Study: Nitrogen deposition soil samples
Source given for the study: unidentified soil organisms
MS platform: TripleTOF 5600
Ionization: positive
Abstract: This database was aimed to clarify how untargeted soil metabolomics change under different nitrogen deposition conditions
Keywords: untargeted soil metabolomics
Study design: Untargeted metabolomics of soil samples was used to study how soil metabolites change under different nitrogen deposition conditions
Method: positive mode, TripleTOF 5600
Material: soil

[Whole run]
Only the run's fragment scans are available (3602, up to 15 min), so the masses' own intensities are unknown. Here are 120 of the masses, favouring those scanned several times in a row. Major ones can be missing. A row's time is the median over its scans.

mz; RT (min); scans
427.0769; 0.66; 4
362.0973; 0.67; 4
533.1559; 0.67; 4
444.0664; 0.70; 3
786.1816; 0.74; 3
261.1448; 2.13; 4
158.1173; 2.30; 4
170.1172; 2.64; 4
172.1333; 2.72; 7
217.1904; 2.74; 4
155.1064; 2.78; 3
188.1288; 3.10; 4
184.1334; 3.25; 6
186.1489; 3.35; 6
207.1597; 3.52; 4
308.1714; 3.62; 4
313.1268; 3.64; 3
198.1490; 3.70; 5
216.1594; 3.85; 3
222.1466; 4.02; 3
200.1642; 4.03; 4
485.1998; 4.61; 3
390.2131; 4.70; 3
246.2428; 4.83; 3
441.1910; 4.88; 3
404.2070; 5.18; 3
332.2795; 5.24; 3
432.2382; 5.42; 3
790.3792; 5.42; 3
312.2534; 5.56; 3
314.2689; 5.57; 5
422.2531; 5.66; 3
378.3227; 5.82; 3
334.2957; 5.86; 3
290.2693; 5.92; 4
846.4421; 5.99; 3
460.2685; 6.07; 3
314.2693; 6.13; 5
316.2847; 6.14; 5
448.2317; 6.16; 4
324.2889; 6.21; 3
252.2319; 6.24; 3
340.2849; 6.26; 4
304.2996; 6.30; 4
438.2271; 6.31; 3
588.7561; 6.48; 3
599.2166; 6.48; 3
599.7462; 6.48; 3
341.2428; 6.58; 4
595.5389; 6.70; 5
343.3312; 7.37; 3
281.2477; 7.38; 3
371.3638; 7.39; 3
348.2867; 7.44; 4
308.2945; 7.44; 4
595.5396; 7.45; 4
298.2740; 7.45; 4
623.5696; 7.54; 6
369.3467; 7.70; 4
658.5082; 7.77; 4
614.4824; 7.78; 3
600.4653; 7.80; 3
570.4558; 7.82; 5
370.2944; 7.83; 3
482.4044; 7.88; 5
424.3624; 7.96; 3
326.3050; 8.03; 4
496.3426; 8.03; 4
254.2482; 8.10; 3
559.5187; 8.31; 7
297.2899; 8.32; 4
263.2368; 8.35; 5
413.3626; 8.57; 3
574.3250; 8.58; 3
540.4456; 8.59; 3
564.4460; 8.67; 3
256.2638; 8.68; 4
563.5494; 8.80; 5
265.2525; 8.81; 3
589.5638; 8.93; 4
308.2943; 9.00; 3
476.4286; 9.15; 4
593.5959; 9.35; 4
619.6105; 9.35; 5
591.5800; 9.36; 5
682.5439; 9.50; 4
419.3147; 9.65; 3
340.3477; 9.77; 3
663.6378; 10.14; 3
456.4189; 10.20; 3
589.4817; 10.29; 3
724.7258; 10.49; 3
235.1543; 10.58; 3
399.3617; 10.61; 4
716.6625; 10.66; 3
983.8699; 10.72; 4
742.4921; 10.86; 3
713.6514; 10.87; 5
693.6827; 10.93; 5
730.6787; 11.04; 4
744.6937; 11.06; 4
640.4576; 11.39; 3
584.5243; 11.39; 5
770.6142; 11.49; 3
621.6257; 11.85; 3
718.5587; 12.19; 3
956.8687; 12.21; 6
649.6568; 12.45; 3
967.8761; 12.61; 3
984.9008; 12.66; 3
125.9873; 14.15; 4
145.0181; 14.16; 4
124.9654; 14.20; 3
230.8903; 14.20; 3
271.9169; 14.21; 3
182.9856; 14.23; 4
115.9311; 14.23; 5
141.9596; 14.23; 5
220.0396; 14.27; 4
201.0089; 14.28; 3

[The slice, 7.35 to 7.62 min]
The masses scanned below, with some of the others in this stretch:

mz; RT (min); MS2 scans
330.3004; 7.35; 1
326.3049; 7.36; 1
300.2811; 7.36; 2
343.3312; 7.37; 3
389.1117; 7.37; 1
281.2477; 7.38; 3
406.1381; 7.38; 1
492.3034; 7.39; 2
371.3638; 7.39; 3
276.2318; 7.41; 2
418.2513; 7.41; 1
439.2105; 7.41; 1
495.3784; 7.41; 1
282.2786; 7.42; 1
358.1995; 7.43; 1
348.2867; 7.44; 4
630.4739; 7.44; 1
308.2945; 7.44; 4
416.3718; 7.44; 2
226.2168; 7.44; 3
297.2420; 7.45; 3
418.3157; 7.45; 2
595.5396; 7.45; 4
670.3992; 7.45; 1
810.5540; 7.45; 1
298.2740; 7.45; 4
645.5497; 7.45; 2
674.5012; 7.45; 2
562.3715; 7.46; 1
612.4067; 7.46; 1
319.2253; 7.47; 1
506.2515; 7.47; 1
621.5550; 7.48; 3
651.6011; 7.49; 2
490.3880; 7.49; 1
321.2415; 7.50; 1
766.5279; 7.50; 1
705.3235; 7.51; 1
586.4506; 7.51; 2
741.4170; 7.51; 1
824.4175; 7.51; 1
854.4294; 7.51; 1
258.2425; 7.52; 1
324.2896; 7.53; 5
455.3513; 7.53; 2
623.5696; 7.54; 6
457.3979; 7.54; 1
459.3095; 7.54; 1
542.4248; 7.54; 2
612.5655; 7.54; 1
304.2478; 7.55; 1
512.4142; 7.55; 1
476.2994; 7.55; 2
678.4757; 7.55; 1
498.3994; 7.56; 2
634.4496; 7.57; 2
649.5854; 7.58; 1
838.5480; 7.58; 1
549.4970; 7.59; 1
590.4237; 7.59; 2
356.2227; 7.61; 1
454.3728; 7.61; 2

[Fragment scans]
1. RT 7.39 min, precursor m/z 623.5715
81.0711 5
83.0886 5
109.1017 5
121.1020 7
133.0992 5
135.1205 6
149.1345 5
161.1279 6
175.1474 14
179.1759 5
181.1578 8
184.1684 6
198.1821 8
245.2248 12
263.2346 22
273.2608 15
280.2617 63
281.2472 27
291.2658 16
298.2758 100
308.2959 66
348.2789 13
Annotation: By mass alone: 121.1020 C9H13+, 109.1017 C8H13+. No formula scored well. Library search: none.

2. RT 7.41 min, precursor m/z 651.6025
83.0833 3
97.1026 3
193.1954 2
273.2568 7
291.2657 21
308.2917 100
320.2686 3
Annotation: Ion formula probably C40H79N2O4+. Some main peaks are unassigned, so the spectrum may be mixed.

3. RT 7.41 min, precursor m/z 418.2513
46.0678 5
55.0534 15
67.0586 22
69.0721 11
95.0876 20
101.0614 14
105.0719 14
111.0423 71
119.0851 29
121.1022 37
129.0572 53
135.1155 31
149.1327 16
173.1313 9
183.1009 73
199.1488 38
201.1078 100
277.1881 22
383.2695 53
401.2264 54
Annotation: Precursor loses NH3 to 401.2264. By mass alone: 149.1327 C11H17+, 121.1022 C9H13+, 55.0534 C4H7+. No formula scored well. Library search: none.

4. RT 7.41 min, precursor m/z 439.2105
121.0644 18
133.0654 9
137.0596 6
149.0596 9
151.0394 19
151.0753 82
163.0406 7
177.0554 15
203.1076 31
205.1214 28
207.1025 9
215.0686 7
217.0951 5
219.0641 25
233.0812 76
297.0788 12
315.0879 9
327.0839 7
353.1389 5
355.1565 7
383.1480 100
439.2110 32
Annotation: Likely formula C26H30O6 ([M+H]+, ion C26H31O6+).
Peak assignments: m/z 121.0644 C8H9O+ | m/z 133.0654 C9H9O+ | m/z 137.0596 C8H9O2+ | m/z 149.0596 C9H9O2+ | m/z 151.0394 C8H7O3+ | m/z 151.0753 C9H11O2+ | m/z 163.0406 C9H7O3+ | m/z 177.0554 C10H9O3+ | m/z 203.1076 C13H15O2+ | m/z 205.1214 C13H17O2+ | m/z 207.1025 C12H15O3+ | m/z 215.0686 C13H11O3+ | m/z 219.0641 C12H11O4+ | m/z 233.0812 C13H13O4+ | m/z 297.0788 C17H13O5+ | m/z 315.0879 C17H15O6+ | m/z 327.0839 C18H15O6+ | m/z 353.1389 C21H21O5+ | m/z 355.1565 C21H23O5+ | m/z 383.1480 C22H23O6+ | m/z 439.2110 C26H31O6+ precursor

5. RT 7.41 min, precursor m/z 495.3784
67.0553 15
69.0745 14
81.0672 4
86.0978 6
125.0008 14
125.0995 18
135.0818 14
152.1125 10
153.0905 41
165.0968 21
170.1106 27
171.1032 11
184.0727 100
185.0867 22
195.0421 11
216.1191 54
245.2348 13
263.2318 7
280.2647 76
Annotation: By mass alone: 86.0978 C5H12N+, 67.0553 C5H7+. No formula scored well. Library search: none.

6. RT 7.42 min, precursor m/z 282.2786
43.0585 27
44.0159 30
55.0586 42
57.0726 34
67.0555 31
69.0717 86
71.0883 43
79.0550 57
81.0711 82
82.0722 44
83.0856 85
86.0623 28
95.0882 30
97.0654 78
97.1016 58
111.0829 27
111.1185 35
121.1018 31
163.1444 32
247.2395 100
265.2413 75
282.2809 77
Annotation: Composition C18H36NO+; not identified further.

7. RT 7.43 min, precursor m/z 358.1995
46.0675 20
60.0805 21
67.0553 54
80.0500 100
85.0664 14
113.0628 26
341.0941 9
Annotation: Ion formula probably C21H28NO4+.
Peak assignments: m/z 60.0805 C3H10N+ | m/z 67.0553 C5H7+ | m/z 80.0500 C5H6N+ | m/z 85.0664 C5H9O+

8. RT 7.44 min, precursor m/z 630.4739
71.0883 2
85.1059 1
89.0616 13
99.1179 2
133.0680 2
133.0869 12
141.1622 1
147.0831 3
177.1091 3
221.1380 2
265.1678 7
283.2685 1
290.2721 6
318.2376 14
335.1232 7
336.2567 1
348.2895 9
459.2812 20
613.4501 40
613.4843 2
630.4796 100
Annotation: Ion formula probably C38H64NO6+. This ion alone may not settle the call.
Peak assignments: m/z 99.1179 C7H15+ | m/z 348.2895 C22H38NO2+ | m/z 613.4501 C38H61O6+ | m/z 630.4796 C38H64NO6+ precursor

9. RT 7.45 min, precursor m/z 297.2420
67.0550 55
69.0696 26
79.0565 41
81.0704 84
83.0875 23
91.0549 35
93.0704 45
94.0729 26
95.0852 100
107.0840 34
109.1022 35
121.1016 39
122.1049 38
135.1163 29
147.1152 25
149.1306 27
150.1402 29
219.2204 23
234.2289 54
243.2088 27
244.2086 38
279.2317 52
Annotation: Composition C18H33O3+; not identified further. Some main peaks are unassigned, so the spectrum may be mixed.

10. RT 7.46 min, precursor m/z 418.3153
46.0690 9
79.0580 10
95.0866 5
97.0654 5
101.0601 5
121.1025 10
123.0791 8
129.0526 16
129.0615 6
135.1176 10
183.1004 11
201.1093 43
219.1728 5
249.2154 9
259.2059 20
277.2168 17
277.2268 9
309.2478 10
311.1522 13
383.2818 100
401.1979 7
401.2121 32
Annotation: By mass alone: 135.1176 C10H15+, 121.1025 C9H13+, 95.0866 C7H11+. No formula scored well. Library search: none.

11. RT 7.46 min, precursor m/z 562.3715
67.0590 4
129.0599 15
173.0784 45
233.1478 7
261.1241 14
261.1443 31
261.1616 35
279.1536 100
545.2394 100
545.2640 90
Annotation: Composition C32H52NO7+; not identified further. This scan alone may not settle the call. Some main peaks are unassigned, so the spectrum may be mixed.

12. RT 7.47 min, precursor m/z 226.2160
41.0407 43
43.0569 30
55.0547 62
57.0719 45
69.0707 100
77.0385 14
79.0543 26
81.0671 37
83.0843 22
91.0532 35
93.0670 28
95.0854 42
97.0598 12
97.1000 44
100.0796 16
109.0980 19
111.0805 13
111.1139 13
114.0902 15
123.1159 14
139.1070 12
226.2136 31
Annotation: Likely formula C14H27NO ([M+H]+, ion C14H28NO+).
Peak assignments: m/z 55.0547 C4H7+ | m/z 69.0707 C5H9+ | m/z 77.0385 C6H5+ | m/z 79.0543 C6H7+ | m/z 83.0843 C6H11+ | m/z 91.0532 C7H7+ | m/z 95.0854 C7H11+ | m/z 97.1000 C7H13+ | m/z 111.0805 C7H11O+ | m/z 114.0902 C6H12NO+ | m/z 123.1159 C9H15+

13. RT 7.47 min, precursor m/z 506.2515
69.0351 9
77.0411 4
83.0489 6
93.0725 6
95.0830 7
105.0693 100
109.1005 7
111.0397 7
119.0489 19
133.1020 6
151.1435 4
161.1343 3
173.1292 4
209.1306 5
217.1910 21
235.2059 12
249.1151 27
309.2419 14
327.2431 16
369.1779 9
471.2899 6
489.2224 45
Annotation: Composition C30H36NO6+; not identified further.
Peak assignments: m/z 69.0351 C4H5O+ | m/z 83.0489 C5H7O+ | m/z 105.0693 C8H9+ | m/z 109.1005 C8H13+ | m/z 119.0489 C8H7O+ | m/z 133.1020 C10H13+ | m/z 235.2059 C16H27O+

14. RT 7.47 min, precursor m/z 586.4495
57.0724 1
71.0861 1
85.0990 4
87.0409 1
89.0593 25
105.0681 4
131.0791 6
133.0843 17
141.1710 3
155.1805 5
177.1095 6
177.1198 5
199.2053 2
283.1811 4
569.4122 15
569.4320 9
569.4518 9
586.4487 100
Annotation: Composition C29H64NO10+; not identified further. This scan alone may not settle the call.

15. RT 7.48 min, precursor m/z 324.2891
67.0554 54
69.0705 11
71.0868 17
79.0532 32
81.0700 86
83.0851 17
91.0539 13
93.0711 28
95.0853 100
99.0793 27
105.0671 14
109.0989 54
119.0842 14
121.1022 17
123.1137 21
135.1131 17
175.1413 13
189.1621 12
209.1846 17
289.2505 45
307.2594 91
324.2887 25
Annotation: Likely formula C20H34O2 ([M+NH4]+, ion C20H38NO2+).
Peak assignments: m/z 67.0554 C5H7+ | m/z 69.0705 C5H9+ | m/z 71.0868 C5H11+ | m/z 79.0532 C6H7+ | m/z 81.0700 C6H9+ | m/z 83.0851 C6H11+ | m/z 91.0539 C7H7+ | m/z 93.0711 C7H9+ | m/z 95.0853 C7H11+ | m/z 99.0793 C6H11O+ | m/z 119.0842 C9H11+ | m/z 121.1022 C9H13+ | m/z 289.2505 C20H33O+ | m/z 324.2887 C20H38NO2+ precursor

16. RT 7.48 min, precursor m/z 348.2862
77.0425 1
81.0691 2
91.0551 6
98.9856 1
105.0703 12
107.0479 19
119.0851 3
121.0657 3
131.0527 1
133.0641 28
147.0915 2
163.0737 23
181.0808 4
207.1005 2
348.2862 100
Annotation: Ion formula probably C20H39NNaO2+. This ion alone may not settle the call.
Peak assignments: m/z 91.0551 C7H7+ | m/z 105.0703 C8H9+ | m/z 119.0851 C9H11+ | m/z 121.0657 C8H9O+ | m/z 163.0737 C8H12NaO2+ | m/z 348.2862 C20H39NNaO2+ precursor

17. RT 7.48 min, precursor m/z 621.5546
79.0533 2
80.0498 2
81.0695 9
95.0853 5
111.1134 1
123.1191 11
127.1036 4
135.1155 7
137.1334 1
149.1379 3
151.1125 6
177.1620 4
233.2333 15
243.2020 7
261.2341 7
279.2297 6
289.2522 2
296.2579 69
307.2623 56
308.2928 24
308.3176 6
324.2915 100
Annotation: Ion formula probably C38H73N2O4+.
Peak assignments: m/z 81.0695 C6H9+ | m/z 95.0853 C7H11+ | m/z 135.1155 C10H15+ | m/z 151.1125 C10H15O+ | m/z 261.2341 C17H29N2+ | m/z 296.2579 C18H34NO2+ | m/z 308.2928 C20H38NO+ | m/z 324.2915 C20H38NO2+

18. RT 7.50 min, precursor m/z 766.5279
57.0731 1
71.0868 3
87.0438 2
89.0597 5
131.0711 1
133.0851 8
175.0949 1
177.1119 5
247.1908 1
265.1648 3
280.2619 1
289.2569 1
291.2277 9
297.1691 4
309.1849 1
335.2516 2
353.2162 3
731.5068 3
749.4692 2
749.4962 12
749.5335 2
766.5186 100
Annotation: By mass alone: 89.0597 C4H9O2+, 87.0438 C4H7O2+, 71.0868 C5H11+. Commonly read as 89.0597 (polyethylene glycol unit), though other structures fit. No formula scored well. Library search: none.

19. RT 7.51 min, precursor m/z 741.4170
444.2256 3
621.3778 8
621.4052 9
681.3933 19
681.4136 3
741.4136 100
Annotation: Ion formula probably C40H62NaO11+.
Peak assignments: m/z 621.4052 C35H57O9+ | m/z 681.3933 C38H58NaO9+ | m/z 741.4136 C40H62NaO11+ precursor
Chance of each structure for C40H62O11 [M+Na]+: CC(=O)OC1CC23CC24CCC(OC2OCC(O)C(O)C2O)C(C)(C)C4CCC3C2(C)C(O)C34CC(C(C)(C)OC(C)=O)C(CC(C)C3C12C)O4: 37% | none of these: 63%

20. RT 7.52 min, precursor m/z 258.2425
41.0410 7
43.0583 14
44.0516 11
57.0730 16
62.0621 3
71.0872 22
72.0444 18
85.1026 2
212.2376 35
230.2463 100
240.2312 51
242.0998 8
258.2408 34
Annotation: Likely formula C15H31NO2 ([M+H]+, ion C15H32NO2+).
Peak assignments: m/z 72.0444 C3H6NO+ | m/z 212.2376 C14H30N+ | m/z 230.2463 C14H32NO+ | m/z 240.2312 C15H30NO+ | m/z 258.2408 C15H32NO2+ precursor
Chance of each structure for C15H31NO2 [M+H]+: CCCCCCCCCCCCN(C=O)CCO (in silico): 20% | none of these: 80%

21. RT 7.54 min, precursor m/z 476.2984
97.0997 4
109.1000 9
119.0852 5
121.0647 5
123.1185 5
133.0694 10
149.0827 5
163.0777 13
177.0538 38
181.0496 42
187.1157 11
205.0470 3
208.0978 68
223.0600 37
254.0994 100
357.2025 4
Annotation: Likely formula C27H41NO6 ([M+H]+, ion C27H42NO6+).
Peak assignments: m/z 97.0997 C7H13+ | m/z 109.1000 C8H13+ | m/z 119.0852 C9H11+ | m/z 121.0647 C8H9O+ | m/z 177.0538 C10H9O3+ | m/z 181.0496 C9H9O4+ | m/z 208.0978 C11H14NO3+ | m/z 223.0600 C11H11O5+
Chance of each structure for C27H41NO6 [M+H]+: CCCCCC1CCC(C)CCCCC(=O)N(C)C(Cc2ccc(OCC(=O)O)cc2)C(=O)O1 (in silico): 23% | none of these: 77%

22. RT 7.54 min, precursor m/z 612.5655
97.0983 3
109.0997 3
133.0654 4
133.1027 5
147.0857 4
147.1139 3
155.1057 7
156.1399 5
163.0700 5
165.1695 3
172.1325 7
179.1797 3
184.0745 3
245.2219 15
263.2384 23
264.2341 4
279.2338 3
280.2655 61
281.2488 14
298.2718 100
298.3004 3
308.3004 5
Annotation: Composition C36H74N3O4+; not identified further. This ion alone may not settle the call.
Peak assignments: m/z 133.1027 C10H13+ | m/z 156.1399 C9H18NO+ | m/z 163.0700 C5H11N2O4+ | m/z 172.1325 C9H18NO2+ | m/z 245.2219 C13H29N2O2+ | m/z 263.2384 C18H31O+ | m/z 264.2341 C17H30NO+ | m/z 280.2655 C18H34NO+ | m/z 281.2488 C18H33O2+ | m/z 298.2718 C18H36NO2+

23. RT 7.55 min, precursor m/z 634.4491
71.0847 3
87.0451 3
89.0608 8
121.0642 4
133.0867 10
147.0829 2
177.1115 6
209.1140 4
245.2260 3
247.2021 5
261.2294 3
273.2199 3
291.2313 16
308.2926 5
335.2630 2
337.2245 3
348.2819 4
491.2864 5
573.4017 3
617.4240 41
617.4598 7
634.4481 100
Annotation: [M+NH4]+ of C33H60O10; best candidate, uncertain: Nonoxynol-9, CCCCCCCCCc1ccc(OCCOCCOCCOCCOCCOCCOCCOCCOCCO)cc1.
Peak assignments: m/z 71.0847 C5H11+ | m/z 87.0451 C4H7O2+ | m/z 89.0608 C4H9O2+ | m/z 121.0642 C8H9O+ | m/z 133.0867 C6H13O3+ | m/z 177.1115 C8H17O4+ | m/z 245.2260 C18H29+ | m/z 273.2199 C19H29O+ | m/z 291.2313 C19H31O2+ | m/z 308.2926 C20H38NO+ | m/z 337.2245 C16H33O7+ | m/z 491.2864 C24H43O10+ | m/z 573.4017 C31H57O9+ | m/z 617.4240 C33H61O10+ | m/z 634.4481 C33H64NO10+ precursor
Chance of each structure for C33H60O10 [M+NH4]+: Nonoxynol-9, CCCCCCCCCc1ccc(OCCOCCOCCOCCOCCOCCOCCOCCOCCO)cc1: 64% | CCCCCCC(C)(C)c1ccc(OCCOCCOCCOCCOCCOCCOCCOCCOCCO)cc1: 7% | CCC(C)CCC(CC)c1ccc(OCCOCCOCCOCCOCCOCCOCCOCCOCCO)cc1: 6% | CCC(C)CC(C)(CC)c1ccc(OCCOCCOCCOCCOCCOCCOCCOCCOCCO)cc1: 4% | none of these: 19%

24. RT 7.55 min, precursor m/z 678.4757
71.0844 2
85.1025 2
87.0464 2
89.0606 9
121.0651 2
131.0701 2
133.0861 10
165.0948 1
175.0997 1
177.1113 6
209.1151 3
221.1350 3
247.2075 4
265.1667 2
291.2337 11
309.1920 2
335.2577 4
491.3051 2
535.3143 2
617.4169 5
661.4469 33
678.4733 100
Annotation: [M+NH4]+ of C35H64O11; a weak lead is CCCCCCCCCc1ccc(OCCOCCOCCOCCOCCOCCOCCOCCOCCOCCO)cc1 or something close to it.
Peak assignments: m/z 71.0844 C5H11+ | m/z 85.1025 C6H13+ | m/z 89.0606 C4H9O2+ | m/z 121.0651 C8H9O+ | m/z 131.0701 C6H11O3+ | m/z 133.0861 C6H13O3+ | m/z 177.1113 C8H17O4+ | m/z 247.2075 C17H27O+ | m/z 265.1667 C12H25O6+ | m/z 291.2337 C19H31O2+ | m/z 309.1920 C14H29O7+ | m/z 335.2577 C21H35O3+ | m/z 535.3143 C26H47O11+ | m/z 661.4469 C35H65O11+ | m/z 678.4733 C35H68NO11+ precursor
Chance of each structure for C35H64O11 [M+NH4]+: CCCCCCCCCc1ccc(OCCOCCOCCOCCOCCOCCOCCOCCOCCOCCO)cc1: 16% | CCCCCCC(C)(C)c1ccc(OCCOCCOCCOCCOCCOCCOCCOCCOCCOCCO)cc1: 14% | CC(C)CC(C)CC(C)c1ccc(OCCOCCOCCOCCOCCOCCOCCOCCOCCOCCO)cc1: 6% | none of these: 64%

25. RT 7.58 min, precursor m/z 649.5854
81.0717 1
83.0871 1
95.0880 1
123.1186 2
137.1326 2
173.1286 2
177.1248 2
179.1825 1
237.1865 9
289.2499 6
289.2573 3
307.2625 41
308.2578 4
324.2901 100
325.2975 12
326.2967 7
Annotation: Formula candidates: C40H77N2O4+, score 0.14. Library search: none.

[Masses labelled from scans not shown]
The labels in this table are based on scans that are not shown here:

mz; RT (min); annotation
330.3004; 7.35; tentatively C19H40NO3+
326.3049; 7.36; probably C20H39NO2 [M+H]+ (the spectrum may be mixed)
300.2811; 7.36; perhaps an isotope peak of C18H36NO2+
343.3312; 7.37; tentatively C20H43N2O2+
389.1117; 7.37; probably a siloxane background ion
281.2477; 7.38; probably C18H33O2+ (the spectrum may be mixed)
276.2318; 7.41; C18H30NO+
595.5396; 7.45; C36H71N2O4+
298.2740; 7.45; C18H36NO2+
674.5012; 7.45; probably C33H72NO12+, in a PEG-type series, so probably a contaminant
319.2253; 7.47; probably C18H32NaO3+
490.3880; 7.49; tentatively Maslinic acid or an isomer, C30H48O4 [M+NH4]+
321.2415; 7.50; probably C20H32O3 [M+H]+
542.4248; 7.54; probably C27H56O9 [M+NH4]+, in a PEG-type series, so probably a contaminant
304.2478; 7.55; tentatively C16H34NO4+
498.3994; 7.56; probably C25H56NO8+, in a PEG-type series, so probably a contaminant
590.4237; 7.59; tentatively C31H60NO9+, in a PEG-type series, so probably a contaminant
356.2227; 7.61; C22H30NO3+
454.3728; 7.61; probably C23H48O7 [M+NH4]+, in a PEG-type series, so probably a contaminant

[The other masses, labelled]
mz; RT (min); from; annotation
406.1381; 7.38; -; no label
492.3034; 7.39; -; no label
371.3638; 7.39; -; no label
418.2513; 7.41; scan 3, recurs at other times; no label (perhaps background, or a peak's tail)
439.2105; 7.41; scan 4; probably C26H30O6 [M+H]+
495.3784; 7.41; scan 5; no label
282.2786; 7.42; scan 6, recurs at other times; probably C18H36NO+ (perhaps background, or a peak's tail)
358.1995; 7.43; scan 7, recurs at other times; tentatively C21H28NO4+ (perhaps background, or a peak's tail)
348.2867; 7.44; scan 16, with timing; probably [M+Na]+ of the molecule that gives 326.3049 (C20H39NO2)
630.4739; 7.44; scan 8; tentatively C38H64NO6+, in a PEG-type series, so probably a contaminant
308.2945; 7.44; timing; probably [M+H-H2O]+ of the molecule that gives 326.3049 (C20H39NO2)
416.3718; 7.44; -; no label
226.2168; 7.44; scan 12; probably C14H27NO [M+H]+
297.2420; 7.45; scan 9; probably C18H33O3+ (the spectrum may be mixed)
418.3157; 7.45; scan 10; no label
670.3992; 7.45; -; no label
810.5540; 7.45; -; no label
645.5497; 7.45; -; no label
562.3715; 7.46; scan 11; probably C32H52NO7+ (the spectrum may be mixed)
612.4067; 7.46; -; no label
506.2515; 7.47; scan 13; C30H36NO6+
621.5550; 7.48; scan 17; tentatively C38H73N2O4+
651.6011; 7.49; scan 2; tentatively C40H79N2O4+ (the spectrum may be mixed)
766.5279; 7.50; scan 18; no label
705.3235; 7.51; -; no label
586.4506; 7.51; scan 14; probably C29H64NO10+, in a PEG-type series, so probably a contaminant
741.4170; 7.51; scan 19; tentatively C40H62NaO11+
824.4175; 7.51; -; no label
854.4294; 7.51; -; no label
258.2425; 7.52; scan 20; probably C15H31NO2 [M+H]+
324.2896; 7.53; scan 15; probably C20H34O2 [M+NH4]+
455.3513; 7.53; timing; probably [M+H-H2O]+ of the molecule that gives 490.3880 (tentatively Maslinic acid or an isomer)
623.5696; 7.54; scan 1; no label
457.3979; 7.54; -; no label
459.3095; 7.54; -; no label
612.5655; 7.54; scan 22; probably C36H74N3O4+
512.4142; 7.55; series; probably an ethoxylated polymer, in a series 44.026 Da apart in neutral mass
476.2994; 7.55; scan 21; probably C27H41NO6 [M+H]+
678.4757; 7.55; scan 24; tentatively CCCCCCCCCc1ccc(OCCOCCOCCOCCOCCOCCOCCOCCOCCOCCO)cc1 or an isomer, C35H64O11 [M+NH4]+, usually a lab contaminant
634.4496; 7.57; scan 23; tentatively Nonoxynol-9, C33H60O10 [M+NH4]+, usually a lab contaminant
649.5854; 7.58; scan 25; no label
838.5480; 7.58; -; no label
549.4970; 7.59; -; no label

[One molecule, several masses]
- At 7.36 min, 3 masses probably come from one molecule, C20H39NO2: 326.3049 [M+H]+, 348.2867 [M+Na]+ and 308.2945 [M+H-H2O]+.
- At 7.49 min, 2 masses probably come from one molecule, tentatively Maslinic acid or an isomer (C30H48O4): 490.3880 [M+NH4]+ and 455.3513 [M+H-H2O]+.